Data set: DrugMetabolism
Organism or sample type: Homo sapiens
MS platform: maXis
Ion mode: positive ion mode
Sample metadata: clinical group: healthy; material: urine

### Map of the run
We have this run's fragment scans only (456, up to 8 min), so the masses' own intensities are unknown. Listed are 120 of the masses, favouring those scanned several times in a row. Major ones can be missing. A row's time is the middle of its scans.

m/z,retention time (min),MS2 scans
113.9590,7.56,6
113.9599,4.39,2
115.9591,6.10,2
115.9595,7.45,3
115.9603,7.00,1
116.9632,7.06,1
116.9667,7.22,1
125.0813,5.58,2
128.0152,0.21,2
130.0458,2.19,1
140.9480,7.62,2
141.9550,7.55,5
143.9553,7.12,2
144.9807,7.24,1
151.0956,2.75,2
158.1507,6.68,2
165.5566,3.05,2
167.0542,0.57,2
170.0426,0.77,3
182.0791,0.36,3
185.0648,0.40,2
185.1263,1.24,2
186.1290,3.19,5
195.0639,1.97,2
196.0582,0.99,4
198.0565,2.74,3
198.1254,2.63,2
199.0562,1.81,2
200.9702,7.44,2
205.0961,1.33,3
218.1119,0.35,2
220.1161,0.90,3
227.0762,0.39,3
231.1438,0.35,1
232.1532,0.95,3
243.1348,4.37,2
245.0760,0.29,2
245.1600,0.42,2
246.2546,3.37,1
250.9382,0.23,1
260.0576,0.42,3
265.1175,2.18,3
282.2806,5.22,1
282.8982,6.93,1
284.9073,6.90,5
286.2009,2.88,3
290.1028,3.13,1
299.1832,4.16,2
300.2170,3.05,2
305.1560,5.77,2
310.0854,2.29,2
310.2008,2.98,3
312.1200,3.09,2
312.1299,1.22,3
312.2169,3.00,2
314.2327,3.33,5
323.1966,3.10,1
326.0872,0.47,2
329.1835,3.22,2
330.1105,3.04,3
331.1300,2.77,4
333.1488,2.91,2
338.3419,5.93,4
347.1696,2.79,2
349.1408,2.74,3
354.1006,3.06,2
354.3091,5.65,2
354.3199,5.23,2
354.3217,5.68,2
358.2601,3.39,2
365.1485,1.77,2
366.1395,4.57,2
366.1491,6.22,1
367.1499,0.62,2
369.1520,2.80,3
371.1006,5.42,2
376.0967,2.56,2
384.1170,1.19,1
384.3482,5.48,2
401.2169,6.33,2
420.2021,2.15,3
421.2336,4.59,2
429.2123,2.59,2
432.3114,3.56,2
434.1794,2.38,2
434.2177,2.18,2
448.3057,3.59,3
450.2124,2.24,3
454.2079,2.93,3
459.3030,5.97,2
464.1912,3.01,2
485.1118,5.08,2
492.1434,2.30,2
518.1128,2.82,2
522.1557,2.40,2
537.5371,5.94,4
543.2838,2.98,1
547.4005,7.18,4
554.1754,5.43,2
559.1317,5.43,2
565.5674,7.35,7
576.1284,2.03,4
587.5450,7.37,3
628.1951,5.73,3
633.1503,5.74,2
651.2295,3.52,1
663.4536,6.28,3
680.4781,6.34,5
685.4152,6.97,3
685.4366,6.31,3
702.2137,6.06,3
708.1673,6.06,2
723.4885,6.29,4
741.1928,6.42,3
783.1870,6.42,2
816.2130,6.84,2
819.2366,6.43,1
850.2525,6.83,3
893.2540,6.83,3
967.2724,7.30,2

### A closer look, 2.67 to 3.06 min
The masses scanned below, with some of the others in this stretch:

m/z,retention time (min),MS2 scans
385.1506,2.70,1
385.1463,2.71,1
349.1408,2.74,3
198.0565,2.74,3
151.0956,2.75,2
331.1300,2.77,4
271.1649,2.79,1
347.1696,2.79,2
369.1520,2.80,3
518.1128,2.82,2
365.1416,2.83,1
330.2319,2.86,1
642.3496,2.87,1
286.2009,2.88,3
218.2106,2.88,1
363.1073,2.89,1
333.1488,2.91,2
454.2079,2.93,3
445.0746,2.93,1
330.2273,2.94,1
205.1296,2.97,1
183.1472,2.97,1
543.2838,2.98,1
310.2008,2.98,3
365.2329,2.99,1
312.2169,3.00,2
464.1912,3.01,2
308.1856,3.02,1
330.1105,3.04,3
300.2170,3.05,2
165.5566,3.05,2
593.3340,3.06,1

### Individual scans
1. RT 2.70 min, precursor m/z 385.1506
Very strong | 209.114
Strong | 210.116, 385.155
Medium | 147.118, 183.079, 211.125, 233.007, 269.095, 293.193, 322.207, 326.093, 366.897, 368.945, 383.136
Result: Likely formula C16H26O9 ([M+Na]+, ion C16H26NaO9+). This scan alone may not settle the call. Confidence 0.92.
Assigned peaks: 147.118 C11H15+; 209.114 C10H18NaO3+ (C6H8O6 lost)

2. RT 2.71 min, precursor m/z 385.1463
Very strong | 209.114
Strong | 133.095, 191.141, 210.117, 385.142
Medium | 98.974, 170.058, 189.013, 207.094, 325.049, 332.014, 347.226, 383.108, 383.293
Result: Likely formula C16H26O9 ([M+Na]+, ion C16H26NaO9+). This scan alone may not settle the call. Confidence 0.92.
Assigned peaks: 209.114 C10H18NaO3+ (C6H8O6 lost); 385.142 precursor

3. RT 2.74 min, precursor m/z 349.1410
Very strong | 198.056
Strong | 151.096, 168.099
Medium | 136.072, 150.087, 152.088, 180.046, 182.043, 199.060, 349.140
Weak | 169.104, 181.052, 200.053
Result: Tentative composition C20H22NaO4+. Another ion of the same compound would help confirm this. Some main peaks are unassigned, so the spectrum may be mixed.

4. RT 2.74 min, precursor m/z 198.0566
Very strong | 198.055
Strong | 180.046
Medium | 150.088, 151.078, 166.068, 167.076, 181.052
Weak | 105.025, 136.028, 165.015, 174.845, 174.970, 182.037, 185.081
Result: Tentative composition C9H12NO2S+. Confidence 0.50.
Assigned peaks: 180.046 C9H10NOS+ (H2O lost); 198.055 precursor

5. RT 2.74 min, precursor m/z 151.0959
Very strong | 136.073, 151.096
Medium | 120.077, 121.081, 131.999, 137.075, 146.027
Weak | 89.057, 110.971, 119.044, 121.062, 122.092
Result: Tentative composition C7H11N4+. Confidence 0.63.

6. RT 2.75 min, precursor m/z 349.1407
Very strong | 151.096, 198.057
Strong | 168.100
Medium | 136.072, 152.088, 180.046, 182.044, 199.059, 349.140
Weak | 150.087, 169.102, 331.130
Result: Tentative composition C20H22NaO4+. Another ion of the same compound would help confirm this. Some main peaks are unassigned, so the spectrum may be mixed.

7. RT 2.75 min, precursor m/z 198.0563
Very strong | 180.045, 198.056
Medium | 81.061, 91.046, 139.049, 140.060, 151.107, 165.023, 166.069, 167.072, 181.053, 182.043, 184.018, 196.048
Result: The ion is C9H12NO2S+. This scan alone may not settle the call.

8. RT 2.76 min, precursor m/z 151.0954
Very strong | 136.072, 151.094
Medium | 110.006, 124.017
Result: Tentative composition C6H15O4+. This scan alone may not settle the call. Confidence 0.71.
Possible structures for C6H14O4 [M+H]+ (probability): 0.09 Triethylene glycol, OCCOCCOCCO; 0.03 4-(hydroxymethyl)pentane-1,2,5-triol, OCC(O)CC(CO)CO; 0.88 other

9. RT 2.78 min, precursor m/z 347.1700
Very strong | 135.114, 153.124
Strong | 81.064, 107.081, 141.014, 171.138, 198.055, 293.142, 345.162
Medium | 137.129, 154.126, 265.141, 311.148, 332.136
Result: Tentative composition C16H27O8+. This scan alone may not settle the call. Some main peaks are unassigned, so the spectrum may be mixed.

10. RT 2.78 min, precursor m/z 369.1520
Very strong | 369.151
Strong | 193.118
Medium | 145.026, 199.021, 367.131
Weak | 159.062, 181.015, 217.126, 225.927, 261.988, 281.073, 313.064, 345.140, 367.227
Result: The ion is C16H26NaO8+. This scan alone may not settle the call. Confidence 0.93.
Assigned peaks: 145.026 C7H6NaO2+; 159.062 C5H12NaO4+; 193.118 C10H18NaO2+ (C6H8O6 lost); 369.151 precursor

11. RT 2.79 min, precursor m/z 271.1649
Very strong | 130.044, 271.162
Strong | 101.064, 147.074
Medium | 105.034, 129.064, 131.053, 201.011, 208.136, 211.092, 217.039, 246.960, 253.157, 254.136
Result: Likely formula C13H22N2O4 ([M+H]+, ion C13H23N2O4+). Some main peaks are unassigned, so the spectrum may be mixed.

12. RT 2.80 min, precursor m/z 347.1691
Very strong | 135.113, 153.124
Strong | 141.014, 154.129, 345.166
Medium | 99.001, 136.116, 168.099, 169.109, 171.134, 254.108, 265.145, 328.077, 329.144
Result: Tentative composition C16H27O8+. Some main peaks are unassigned, so the spectrum may be mixed.

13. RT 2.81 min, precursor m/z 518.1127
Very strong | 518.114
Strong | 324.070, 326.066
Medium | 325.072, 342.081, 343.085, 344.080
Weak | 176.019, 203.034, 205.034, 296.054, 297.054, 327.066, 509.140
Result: The ion is C24H22ClFN3O7+.

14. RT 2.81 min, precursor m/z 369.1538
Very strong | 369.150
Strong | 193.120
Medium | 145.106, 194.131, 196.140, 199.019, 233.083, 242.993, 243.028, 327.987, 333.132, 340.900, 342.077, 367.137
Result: The ion is C16H26NaO8+. This scan alone may not settle the call.

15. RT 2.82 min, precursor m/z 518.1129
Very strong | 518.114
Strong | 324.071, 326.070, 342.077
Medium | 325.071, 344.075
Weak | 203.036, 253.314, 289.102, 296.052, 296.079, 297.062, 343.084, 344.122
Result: The ion is C24H22ClFN3O7+. Confidence 0.99.

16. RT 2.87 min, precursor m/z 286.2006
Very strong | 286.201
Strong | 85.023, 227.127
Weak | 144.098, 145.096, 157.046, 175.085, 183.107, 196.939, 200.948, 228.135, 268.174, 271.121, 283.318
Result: The ion is C15H28NO4+.

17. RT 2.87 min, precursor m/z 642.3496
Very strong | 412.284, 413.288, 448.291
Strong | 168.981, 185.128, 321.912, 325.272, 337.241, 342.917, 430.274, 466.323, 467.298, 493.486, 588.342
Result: [M+H]+ of C32H51NO12; a weak lead is CC(CCC(=O)NCC(=O)O)C1CCC2C3C(O)CC4CC(OC5OC(C(=O)O)C(O)C(O)C5O)CCC4(C)C3CC(O)C12C or something close to it. Confidence 0.50. Class: Steroids and steroid derivatives. This scan alone may not settle the call.
Possible structures for C32H51NO12 [M+H]+ (probability): 0.19 CC(CCC(=O)NCC(=O)O)C1CCC2C3C(O)CC4CC(OC5OC(C(=O)O)C(O)C(O)C5O)CCC4(C)C3CC(O)C12C; 0.07 CC(CCC(=O)NCC(=O)O)C1CCC2C3CCC4CC(OC5OC(C(=O)O)C(O)C(O)C5O)CC(O)C4(C)C3CC(O)C12C; 0.74 other
Assigned peaks: 325.272 C20H37O3+; 412.284 C26H38NO3+; 413.288 C23H41O6+; 448.291 C22H42NO8+ (C10H10O4 lost); 467.298 C26H43O7+ (C6H9NO5 lost)

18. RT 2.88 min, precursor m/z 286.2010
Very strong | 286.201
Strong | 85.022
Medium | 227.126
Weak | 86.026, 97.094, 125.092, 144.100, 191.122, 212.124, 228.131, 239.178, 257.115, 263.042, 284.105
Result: The ion is C15H28NO4+. This scan alone may not settle the call.

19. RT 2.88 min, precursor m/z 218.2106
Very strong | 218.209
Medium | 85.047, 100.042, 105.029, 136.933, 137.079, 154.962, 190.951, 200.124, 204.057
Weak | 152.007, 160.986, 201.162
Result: Tentative composition C12H28NO2+. This scan alone may not settle the call.

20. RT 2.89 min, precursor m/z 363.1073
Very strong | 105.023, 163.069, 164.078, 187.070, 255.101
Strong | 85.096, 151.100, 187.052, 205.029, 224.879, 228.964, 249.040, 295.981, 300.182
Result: Tentative composition C16H20NaO8+. This scan alone may not settle the call. Some main peaks are unassigned, so the spectrum may be mixed.

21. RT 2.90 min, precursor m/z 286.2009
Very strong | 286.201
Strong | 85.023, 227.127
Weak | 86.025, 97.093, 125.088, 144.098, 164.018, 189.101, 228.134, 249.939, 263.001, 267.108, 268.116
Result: The ion is C15H28NO4+. This scan alone may not settle the call.

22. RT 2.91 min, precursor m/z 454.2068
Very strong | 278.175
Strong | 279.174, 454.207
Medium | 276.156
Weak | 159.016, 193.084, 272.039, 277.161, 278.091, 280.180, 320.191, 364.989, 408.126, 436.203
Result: Likely formula C22H31NO9 ([M+H]+, ion C22H32NO9+). This scan alone may not settle the call. Confidence 0.89.
Possible structures for C22H31NO9 [M+H]+ (probability): 0.07 O=C(O)C1OC(Oc2cc(CCCCC(=O)N3CCCCC3)ccc2O)C(O)C(O)C1O (in silico); 0.07 O=C(O)C1OC(Oc2ccc(CCCCC(=O)N3CCCCC3)cc2O)C(O)C(O)C1O (in silico); 0.86 other
Assigned peaks: 276.156 C16H22NO3+ (C6H10O6 lost); 278.175 C16H24NO3+ (C6H8O6 lost); 279.174 C20H23O+; 454.207 precursor

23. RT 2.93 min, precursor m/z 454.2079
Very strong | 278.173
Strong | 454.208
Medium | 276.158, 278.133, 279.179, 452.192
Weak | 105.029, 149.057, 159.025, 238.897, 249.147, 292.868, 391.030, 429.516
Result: Likely formula C22H31NO9 ([M+H]+, ion C22H32NO9+). This scan alone may not settle the call. Confidence 0.85.
Possible structures for C22H31NO9 [M+H]+ (probability): 0.07 O=C(O)C1OC(Oc2cc(CCCCC(=O)N3CCCCC3)ccc2O)C(O)C(O)C1O (in silico); 0.07 O=C(O)C1OC(Oc2ccc(CCCCC(=O)N3CCCCC3)cc2O)C(O)C(O)C1O (in silico); 0.86 other
Assigned peaks: 276.158 C16H22NO3+ (C6H10O6 lost); 278.173 C16H24NO3+ (C6H8O6 lost); 454.208 precursor

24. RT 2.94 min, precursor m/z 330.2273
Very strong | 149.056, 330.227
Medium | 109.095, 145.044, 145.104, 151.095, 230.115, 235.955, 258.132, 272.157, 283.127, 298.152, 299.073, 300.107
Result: The ion is C17H32NO5+. This scan alone may not settle the call.

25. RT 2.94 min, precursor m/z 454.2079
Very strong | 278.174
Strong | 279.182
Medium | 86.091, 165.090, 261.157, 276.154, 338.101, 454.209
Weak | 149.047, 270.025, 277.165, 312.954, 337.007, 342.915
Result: Likely formula C22H31NO9 ([M+H]+, ion C22H32NO9+). This scan alone may not settle the call. Confidence 0.89.
Possible structures for C22H31NO9 [M+H]+ (probability): 0.07 O=C(O)C1OC(Oc2cc(CCCCC(=O)N3CCCCC3)ccc2O)C(O)C(O)C1O (in silico); 0.07 O=C(O)C1OC(Oc2ccc(CCCCC(=O)N3CCCCC3)cc2O)C(O)C(O)C1O (in silico); 0.86 other
Assigned peaks: 165.090 C10H13O2+; 278.174 C16H24NO3+ (C6H8O6 lost); 338.101 C19H16NO5+; 454.209 precursor

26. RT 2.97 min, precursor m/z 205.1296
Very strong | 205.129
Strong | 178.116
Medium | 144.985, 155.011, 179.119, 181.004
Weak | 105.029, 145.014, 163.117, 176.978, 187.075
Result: The ion is C10H18N2NaO+. This scan alone may not settle the call.

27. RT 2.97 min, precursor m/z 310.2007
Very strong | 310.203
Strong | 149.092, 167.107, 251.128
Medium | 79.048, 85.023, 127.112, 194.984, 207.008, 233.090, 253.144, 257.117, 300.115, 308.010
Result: The ion is C17H28NO4+. This scan alone may not settle the call. Confidence 0.94.
Assigned peaks: 127.112 C8H15O+ (C9H13NO3 lost); 167.107 C10H15O2+ (C7H13NO2 lost); 251.128 C14H19O4+ (C3H9N lost); 253.144 C14H21O4+ (C3H7N lost); 310.203 precursor

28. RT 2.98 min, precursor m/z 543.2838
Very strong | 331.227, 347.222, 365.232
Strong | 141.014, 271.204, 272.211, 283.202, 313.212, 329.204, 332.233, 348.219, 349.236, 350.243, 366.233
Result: Likely formula C27H42O11 ([M+H]+, ion C27H43O11+). This scan alone may not settle the call. Confidence 0.78.
Possible structures for C27H42O11 [M+H]+ (probability): 0.12 CC12CCC(OC3OC(C(=O)O)C(O)C(O)C3O)CC1CCC1C2C(=O)CC2(C)C1CCC2(O)C(O)CO; 0.08 Cortolone-3-glucuronide, CC12CC(OC3OC(C(=O)O)C(O)C(O)C3O)CCC1CCC1C2C(=O)CC2(C)C1CCC2(O)C(O)CO; 0.04 CC12CCC(O)CC1CCC1C2C(O)CC2(C)C1CCC2(O)C(=O)COC1OC(C(=O)O)C(O)C(O)C1O; 0.76 other
Assigned peaks: 271.204 C19H27O+; 283.202 C20H27O+; 313.212 C21H29O2+; 331.227 C21H31O3+; 347.222 C21H31O4+ (C6H12O7 lost); 349.236 C21H33O4+ (C6H10O7 lost); 365.232 C21H33O5+ (C6H10O6 lost)

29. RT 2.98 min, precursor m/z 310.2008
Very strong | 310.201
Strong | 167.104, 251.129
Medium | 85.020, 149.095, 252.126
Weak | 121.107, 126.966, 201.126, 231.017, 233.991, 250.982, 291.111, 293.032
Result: Tentative composition C17H28NO4+. This scan alone may not settle the call.

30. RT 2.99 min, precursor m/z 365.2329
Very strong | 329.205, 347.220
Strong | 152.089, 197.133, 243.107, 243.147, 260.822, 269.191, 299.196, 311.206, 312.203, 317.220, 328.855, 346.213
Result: Tentative composition C21H33O5+.

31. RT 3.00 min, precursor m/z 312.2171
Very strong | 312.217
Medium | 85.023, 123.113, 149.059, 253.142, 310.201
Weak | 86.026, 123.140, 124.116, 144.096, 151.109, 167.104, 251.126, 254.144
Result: Tentative composition C17H30NO4+.

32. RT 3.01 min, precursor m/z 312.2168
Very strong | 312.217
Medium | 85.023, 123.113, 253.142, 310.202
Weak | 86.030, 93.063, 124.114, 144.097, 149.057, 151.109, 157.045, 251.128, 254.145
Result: Tentative composition C17H30NO4+.

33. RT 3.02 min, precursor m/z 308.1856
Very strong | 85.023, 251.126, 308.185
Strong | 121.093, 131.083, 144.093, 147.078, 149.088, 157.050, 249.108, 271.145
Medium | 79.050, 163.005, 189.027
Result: The ion is C17H26NO4+. This scan alone may not settle the call. Some main peaks are unassigned, so the spectrum may be mixed.

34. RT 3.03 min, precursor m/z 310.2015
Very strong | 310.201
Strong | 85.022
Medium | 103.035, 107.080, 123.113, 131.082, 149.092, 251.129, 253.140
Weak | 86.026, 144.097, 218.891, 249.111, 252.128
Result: The ion is C17H28NO4+. This scan alone may not settle the call.

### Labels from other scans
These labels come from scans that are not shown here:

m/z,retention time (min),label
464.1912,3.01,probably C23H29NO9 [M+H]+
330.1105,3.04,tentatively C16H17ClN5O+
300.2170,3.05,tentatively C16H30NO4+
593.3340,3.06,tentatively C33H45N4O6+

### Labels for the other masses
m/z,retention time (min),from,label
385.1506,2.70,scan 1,probably C16H26O9 [M+Na]+
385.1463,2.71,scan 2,probably C16H26O9 [M+Na]+
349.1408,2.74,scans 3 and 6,tentatively C20H22NaO4+ (the spectrum may be mixed)
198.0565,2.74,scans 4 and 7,tentatively C9H12NO2S+
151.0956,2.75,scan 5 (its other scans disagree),tentatively C7H11N4+
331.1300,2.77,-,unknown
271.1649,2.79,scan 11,probably C13H22N2O4 [M+H]+ (the spectrum may be mixed)
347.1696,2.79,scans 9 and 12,tentatively C16H27O8+ (the spectrum may be mixed)
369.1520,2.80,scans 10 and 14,probably C16H26NaO8+
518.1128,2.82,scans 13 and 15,probably C24H22ClFN3O7+
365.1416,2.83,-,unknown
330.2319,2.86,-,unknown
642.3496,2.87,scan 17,"tentatively CC(CCC(=O)NCC(=O)O)C1CCC2C3C(O)CC4CC(OC5OC(C(=O)O)C(O)C(O)C5O)CCC4(C)C3CC(O)C12C or an isomer, C32H51NO12 [M+H]+"
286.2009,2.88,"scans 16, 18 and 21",probably C15H28NO4+
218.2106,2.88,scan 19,tentatively C12H28NO2+
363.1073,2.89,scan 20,tentatively C16H20NaO8+ (the spectrum may be mixed)
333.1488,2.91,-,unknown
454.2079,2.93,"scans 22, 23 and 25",probably C22H31NO9 [M+H]+
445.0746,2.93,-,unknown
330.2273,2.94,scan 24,probably C17H32NO5+
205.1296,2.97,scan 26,probably C10H18N2NaO+
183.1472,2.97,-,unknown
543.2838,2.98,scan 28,probably C27H42O11 [M+H]+
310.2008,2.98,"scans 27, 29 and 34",probably C17H28NO4+
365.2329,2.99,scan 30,tentatively C21H33O5+
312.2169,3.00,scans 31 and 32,tentatively C17H30NO4+
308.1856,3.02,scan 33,probably C17H26NO4+ (the spectrum may be mixed)
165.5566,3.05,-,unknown